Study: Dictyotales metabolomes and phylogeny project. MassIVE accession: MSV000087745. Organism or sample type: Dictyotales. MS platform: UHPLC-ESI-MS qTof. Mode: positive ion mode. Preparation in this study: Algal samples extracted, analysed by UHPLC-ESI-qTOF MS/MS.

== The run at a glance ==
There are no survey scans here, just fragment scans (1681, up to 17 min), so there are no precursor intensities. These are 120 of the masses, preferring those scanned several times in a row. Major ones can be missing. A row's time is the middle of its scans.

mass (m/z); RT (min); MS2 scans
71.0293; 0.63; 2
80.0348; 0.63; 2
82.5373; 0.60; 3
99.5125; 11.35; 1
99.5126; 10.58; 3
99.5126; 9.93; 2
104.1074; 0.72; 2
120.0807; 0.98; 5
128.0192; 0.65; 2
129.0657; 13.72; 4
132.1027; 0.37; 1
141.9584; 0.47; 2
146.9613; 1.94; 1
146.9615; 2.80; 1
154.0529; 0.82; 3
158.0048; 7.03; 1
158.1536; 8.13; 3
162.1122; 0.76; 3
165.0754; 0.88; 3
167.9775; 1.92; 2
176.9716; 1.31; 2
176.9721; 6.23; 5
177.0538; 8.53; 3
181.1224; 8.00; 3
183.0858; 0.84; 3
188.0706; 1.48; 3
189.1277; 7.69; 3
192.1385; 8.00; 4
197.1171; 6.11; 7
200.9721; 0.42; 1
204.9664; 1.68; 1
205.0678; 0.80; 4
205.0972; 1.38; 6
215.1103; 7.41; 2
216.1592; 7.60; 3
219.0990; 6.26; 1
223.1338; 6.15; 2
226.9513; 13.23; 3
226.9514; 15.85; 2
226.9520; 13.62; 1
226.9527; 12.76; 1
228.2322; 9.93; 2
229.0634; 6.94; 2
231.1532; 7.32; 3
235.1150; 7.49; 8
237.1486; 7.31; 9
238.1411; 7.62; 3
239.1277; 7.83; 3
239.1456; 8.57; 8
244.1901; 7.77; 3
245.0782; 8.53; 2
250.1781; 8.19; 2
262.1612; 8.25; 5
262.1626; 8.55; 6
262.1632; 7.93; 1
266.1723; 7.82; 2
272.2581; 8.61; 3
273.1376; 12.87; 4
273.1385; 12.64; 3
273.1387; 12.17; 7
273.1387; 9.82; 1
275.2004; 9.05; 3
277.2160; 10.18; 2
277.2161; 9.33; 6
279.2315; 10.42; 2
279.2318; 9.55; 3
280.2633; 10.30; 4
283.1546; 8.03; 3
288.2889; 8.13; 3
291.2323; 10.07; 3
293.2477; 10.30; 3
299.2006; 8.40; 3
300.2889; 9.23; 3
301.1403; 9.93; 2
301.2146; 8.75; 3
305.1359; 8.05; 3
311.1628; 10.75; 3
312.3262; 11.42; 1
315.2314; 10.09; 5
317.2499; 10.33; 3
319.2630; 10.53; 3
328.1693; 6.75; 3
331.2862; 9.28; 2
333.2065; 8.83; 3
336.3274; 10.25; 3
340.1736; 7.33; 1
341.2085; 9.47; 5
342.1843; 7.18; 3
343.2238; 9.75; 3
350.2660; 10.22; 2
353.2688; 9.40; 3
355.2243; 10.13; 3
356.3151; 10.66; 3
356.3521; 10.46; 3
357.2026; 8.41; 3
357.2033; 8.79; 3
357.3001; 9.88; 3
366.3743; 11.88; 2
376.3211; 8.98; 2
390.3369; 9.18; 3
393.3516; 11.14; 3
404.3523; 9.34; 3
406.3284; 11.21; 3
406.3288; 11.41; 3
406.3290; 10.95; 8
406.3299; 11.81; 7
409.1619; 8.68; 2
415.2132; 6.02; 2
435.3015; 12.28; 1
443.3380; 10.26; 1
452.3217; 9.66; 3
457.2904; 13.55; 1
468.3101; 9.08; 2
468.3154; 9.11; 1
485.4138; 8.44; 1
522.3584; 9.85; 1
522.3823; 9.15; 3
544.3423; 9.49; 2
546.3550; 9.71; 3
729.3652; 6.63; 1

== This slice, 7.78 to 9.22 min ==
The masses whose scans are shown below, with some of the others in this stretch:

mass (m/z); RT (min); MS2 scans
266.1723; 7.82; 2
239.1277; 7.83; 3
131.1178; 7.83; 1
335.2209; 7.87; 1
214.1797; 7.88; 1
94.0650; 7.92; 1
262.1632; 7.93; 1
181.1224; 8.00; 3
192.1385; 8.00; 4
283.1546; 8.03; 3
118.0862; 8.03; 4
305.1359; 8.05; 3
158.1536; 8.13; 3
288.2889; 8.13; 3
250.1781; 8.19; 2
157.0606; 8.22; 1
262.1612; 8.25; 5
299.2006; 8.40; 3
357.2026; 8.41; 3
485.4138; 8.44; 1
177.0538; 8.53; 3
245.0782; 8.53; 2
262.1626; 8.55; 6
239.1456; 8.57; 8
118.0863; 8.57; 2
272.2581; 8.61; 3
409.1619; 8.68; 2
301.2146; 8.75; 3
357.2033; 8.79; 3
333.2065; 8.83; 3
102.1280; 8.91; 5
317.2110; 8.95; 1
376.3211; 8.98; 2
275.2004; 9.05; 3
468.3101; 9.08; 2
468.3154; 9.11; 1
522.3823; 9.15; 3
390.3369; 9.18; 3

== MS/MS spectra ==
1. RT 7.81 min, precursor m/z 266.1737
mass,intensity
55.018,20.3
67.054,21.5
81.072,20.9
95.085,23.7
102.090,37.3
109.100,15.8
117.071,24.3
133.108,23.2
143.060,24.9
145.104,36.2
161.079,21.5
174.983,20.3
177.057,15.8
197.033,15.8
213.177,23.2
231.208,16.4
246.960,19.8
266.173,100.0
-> Low-mass fragments fit 55.018 C3H3O+. No formula scored well. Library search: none.

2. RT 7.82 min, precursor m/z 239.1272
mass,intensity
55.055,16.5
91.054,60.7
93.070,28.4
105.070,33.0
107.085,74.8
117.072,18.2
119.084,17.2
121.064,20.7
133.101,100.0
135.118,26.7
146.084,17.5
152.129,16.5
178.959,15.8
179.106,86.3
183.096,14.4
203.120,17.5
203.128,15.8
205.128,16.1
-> Precursor loses C2H4O2 to 179.106, C5H8O4 to 107.085, C6H10O4 to 93.070. Fragments: 179.106 C11H15O2+, 133.101 C10H13+, 107.085 C8H11+. Ion C13H19O4+, likely [M+H]+ of C13H18O4; structure open.
Chance of each structure:
  CC(=O)OC1CC(C)(C)C2=CC(=O)OC2(C)C1 as [M+H]+ (in silico) (0.09)
  CC(=O)OC1CCC2(C)OC(=O)C=C2C1(C)C as [M+H]+ (0.09)
  CC(=O)OC1CC(C)(C)C2(O)CC(=O)OC2(C)C1 as [M+H-H2O]+ (in silico) (0.03)
  something else (0.79)

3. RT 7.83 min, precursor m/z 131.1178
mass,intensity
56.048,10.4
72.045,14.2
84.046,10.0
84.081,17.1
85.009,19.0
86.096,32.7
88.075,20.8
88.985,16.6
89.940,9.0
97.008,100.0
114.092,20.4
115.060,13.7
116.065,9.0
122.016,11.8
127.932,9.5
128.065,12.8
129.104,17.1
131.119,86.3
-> Precursor loses NH3 to 114.092, CH3NO to 86.096, C3H9N to 72.045. Ion C6H15N2O+, likely [M+H]+ of C6H14N2O; structure open.

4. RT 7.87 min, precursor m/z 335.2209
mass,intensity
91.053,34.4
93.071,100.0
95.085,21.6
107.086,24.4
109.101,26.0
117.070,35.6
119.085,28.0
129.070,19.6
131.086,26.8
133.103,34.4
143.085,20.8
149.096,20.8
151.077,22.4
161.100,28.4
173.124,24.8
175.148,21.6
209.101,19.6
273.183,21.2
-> Assigned ions: 119.085 C9H11+, 117.070 C9H9+, 93.071 C7H9+. Composition C20H31O4+; not identified further.

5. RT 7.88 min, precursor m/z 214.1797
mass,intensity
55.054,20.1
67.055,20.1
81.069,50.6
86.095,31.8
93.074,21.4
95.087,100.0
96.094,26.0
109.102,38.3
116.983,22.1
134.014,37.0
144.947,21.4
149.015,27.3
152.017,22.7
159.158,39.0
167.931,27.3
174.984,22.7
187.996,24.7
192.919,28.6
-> Assigned ions: 109.102 C8H13+, 67.055 C5H7+, 55.054 C4H7+. Tentative composition C12H24NO2+. Much of the strong signal is not assigned to this ion.

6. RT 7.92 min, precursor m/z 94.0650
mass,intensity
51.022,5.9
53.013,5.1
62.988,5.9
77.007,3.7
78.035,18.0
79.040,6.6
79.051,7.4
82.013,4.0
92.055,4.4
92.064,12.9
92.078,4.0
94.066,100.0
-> Composition C6H8N+; not identified further.

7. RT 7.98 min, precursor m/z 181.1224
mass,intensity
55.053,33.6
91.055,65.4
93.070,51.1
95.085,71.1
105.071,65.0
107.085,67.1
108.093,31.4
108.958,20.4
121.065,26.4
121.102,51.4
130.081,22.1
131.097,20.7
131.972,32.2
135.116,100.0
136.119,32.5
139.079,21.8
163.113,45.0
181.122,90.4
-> Assigned product ions: 135.116 C10H15+, 121.102 C9H13+, 107.085 C8H11+, 105.071 C8H9+, 95.085 C7H11+, 91.055 C7H7+. Ion C11H17O2+, likely [M+H]+ of C11H16O2; structure open.
Chance of each structure for C11H16O2 [M+H]+:
  Dihydroactinidiolide, CC1(C)CCCC2(C)OC(=O)C=C12 (0.13)
  something else (0.87)

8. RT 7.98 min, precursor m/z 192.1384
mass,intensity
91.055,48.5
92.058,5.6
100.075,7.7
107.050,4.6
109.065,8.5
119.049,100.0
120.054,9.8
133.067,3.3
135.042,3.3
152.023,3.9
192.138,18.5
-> Fragments: 119.049 C8H7O+, 109.065 C7H9O+, 107.050 C7H7O+, 100.075 C5H10NO+, 91.055 C7H7+. Composition C12H18NO+; not identified further.

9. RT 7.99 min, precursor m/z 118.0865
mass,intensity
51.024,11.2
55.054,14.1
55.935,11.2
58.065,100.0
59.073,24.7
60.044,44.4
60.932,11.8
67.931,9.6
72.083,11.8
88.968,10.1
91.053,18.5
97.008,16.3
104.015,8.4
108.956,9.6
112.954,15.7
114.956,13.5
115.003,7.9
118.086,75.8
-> Assigned product ions: 60.044 C2H6NO+, 58.065 C3H8N+, 55.054 C4H7+. Composition C5H12NO2+; not identified further.

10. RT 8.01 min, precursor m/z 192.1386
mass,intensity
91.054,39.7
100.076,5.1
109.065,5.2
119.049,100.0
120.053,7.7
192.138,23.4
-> Losses: C4H11N (diethylamine) to 119.049. Putatively DEET (C12H17NO, [M+H]+): CCN(CC)C(=O)c1cccc(C)c1

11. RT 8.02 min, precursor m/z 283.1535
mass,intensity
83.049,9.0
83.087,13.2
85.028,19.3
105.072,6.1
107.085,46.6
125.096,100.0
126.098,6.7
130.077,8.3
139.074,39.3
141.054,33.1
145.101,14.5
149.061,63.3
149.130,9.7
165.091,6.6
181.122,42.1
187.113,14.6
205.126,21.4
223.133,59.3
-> Precursor loses C2H4O2 to 223.133. Tentative composition C15H23O5+. A better scan would help confirm this.

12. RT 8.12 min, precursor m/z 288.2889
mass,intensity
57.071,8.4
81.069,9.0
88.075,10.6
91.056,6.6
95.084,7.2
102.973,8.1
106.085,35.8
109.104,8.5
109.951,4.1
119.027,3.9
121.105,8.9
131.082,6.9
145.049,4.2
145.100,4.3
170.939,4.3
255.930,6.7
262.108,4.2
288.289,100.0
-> Assigned product ions: 88.075 C4H10NO+, 81.069 C6H9+, 57.071 C4H9+. Tentative composition C17H38NO2+.

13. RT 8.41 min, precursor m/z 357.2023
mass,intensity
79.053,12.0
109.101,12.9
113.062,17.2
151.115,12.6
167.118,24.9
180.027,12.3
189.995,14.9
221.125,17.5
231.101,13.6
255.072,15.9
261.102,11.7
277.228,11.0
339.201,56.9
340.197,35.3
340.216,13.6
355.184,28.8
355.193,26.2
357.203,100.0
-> Tentative composition C20H30NaO4+. A better scan would help confirm this. Much of the strong signal is not assigned to this ion.

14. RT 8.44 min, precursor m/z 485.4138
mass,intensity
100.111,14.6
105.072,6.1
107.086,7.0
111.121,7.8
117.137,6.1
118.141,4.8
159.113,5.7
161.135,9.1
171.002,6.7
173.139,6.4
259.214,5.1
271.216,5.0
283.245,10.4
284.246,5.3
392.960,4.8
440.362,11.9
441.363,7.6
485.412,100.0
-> Low-mass fragments fit 173.139 C7H17N4O+, 159.113 C7H15N2O2+, 107.086 C8H11+. No formula scored well. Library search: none.

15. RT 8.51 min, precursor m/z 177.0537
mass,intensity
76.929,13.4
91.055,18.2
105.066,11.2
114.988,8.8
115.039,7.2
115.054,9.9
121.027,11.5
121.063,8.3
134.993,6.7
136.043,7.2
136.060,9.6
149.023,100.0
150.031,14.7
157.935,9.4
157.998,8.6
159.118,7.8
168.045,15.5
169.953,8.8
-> Precursor loses C2H4 to 149.023. Tentative composition C10H9O3+. A better scan would help confirm this.

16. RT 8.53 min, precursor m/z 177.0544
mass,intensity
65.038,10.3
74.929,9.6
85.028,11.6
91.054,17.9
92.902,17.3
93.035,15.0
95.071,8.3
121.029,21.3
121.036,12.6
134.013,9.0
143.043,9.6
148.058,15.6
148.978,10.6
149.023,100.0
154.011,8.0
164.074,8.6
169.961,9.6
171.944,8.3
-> Fragment formulas: 149.023 C8H5O3+, 121.029 C7H5O2+, 91.054 C7H7+. Composition C10H9O3+; not identified further.
Chance of each structure for C10H10O4 [M+H-H2O]+:
  Dimethyl phthalate, COC(=O)c1ccccc1C(=O)OC (0.07)
  Monoethyl phthalate, CCOC(=O)c1ccccc1C(=O)O (0.04)
  something else (0.89)

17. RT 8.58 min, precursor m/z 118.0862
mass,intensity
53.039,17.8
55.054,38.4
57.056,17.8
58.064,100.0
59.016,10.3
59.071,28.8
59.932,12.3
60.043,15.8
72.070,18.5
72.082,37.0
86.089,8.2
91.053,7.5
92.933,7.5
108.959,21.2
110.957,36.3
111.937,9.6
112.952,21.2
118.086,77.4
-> Fragment formulas: 72.082 C4H10N+, 58.064 C3H8N+, 55.054 C4H7+, 53.039 C4H5+. Composition C5H12NO2+; not identified further.

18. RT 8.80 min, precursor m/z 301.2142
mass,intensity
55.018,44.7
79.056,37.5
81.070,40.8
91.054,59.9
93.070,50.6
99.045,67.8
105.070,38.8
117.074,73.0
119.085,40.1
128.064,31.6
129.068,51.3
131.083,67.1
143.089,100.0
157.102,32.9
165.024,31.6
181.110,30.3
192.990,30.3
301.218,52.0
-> Low-mass fragments fit 105.070 C8H9+, 93.070 C7H9+, 91.054 C7H7+, 81.070 C6H9+, 55.018 C3H3O+. No formula scored well. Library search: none.

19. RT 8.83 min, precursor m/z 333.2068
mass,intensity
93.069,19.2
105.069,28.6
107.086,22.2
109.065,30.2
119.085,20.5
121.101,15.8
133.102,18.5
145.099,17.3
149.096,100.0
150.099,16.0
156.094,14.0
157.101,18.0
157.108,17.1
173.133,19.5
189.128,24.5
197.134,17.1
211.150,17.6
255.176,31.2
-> Fragment formulas: 149.096 C10H13O+, 109.065 C7H9O+. Composition C20H29O4+; not identified further.

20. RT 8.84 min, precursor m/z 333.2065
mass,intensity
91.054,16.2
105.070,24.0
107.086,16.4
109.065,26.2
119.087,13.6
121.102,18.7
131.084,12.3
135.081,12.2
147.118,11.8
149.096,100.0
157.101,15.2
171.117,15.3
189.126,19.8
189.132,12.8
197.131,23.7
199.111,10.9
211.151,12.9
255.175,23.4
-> Fragments: 149.096 C10H13O+, 109.065 C7H9O+, 105.070 C8H9+. Composition C20H29O4+; not identified further.

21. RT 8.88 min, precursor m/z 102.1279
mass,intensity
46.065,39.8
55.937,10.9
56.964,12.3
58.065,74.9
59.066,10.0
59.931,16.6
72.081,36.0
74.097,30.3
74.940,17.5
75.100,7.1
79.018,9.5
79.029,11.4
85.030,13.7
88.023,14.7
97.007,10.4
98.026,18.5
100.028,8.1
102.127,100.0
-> Fragments: 72.081 C4H10N+, 58.065 C3H8N+, 46.065 C2H8N+. Ion C6H16N+, likely [M+H]+ of C6H15N; structure open. Likely class: Organonitrogen compounds.
Chance of each structure for C6H15N [M+H]+:
  Triethylamine, CCN(CC)CC (0.51)
  something else (0.49)

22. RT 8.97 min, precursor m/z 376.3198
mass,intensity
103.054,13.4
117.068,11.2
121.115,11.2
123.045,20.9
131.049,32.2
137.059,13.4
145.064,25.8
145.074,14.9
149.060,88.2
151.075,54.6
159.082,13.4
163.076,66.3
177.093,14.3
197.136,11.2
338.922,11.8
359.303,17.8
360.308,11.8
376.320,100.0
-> Ranked ion formulas (unconfirmed): C24H42NO2+ 0.62. Top candidate: [M+H]+ of C24H41NO2. If C24H42NO2+: peaks explained: 163.076 C10H11O2+, 151.075 C9H11O2+, 149.060 C9H9O2+. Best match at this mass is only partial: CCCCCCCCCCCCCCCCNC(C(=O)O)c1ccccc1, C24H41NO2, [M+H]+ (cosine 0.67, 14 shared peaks).

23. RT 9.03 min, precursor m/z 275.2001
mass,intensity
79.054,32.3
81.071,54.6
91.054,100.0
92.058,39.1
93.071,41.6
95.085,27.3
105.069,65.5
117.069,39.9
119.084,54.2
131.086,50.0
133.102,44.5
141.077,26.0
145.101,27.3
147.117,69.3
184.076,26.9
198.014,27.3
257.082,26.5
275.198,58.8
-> Low-mass fragments fit 147.117 C11H15+, 133.102 C10H13+, 131.086 C10H11+, 93.071 C7H9+, 91.054 C7H7+. No formula scored well. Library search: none.

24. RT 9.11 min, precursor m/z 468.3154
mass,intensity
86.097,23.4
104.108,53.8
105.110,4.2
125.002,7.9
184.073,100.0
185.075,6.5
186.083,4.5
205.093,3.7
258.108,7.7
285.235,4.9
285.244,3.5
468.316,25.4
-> Low-mass fragments fit 104.108 C5H14NO+, 86.097 C5H12N+. No formula scored well. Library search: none.

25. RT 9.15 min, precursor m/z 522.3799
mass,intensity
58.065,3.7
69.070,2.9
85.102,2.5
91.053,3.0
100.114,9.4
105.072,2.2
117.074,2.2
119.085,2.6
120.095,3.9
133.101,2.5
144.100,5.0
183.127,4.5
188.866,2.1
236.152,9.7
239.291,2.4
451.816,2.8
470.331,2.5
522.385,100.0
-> Low-mass fragments fit 133.101 C10H13+, 69.070 C5H9+, 58.065 C3H8N+. No formula scored well. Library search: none.

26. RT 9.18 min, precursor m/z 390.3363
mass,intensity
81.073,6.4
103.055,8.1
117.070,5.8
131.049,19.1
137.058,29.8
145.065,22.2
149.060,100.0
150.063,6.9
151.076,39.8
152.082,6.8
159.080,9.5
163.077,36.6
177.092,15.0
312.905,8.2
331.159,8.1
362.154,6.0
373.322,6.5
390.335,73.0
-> Low-mass fragments fit 152.082 C7H10N3O+, 151.076 C9H11O2+, 117.070 C9H9+, 103.055 C8H7+. No formula scored well. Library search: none.

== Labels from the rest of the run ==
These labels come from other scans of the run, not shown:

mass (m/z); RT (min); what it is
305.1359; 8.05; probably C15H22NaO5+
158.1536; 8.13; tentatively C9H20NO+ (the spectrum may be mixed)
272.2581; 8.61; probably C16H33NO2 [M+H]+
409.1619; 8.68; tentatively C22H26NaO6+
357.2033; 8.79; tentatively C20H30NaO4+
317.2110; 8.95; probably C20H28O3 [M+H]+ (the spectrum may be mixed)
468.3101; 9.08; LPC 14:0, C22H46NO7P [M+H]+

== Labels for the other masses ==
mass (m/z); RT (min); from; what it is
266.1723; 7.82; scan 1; not assigned
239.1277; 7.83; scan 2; probably C13H18O4 [M+H]+
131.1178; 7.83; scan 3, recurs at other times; probably C6H14N2O [M+H]+ (perhaps background, or a peak's tail)
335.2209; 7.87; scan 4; probably C20H31O4+
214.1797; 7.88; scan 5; tentatively C12H24NO2+ (the spectrum may be mixed)
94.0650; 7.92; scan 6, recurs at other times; probably C6H8N+ (perhaps background, or a peak's tail)
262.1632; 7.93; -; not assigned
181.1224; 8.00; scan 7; probably C11H16O2 [M+H]+
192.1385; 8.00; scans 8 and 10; putatively DEET, C12H17NO [M+H]+
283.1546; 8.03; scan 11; tentatively C15H23O5+
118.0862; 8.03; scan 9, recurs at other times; C5H12NO2+ (perhaps background, or a peak's tail)
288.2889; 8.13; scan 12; tentatively C17H38NO2+
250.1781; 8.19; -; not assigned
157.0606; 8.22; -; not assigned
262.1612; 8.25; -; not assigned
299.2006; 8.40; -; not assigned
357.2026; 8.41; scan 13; tentatively C20H30NaO4+ (the spectrum may be mixed)
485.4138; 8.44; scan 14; not assigned
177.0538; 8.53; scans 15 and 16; tentatively C10H9O3+
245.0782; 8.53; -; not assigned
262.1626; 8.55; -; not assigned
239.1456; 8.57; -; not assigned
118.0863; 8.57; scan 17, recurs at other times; C5H12NO2+ (perhaps background, or a peak's tail)
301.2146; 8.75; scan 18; not assigned
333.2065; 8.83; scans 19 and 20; C20H29O4+
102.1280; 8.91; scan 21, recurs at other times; probably C6H15N [M+H]+ (perhaps background, or a peak's tail)
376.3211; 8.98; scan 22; not assigned
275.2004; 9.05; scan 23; not assigned
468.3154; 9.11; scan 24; not assigned
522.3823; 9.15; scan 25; not assigned
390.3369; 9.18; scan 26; not assigned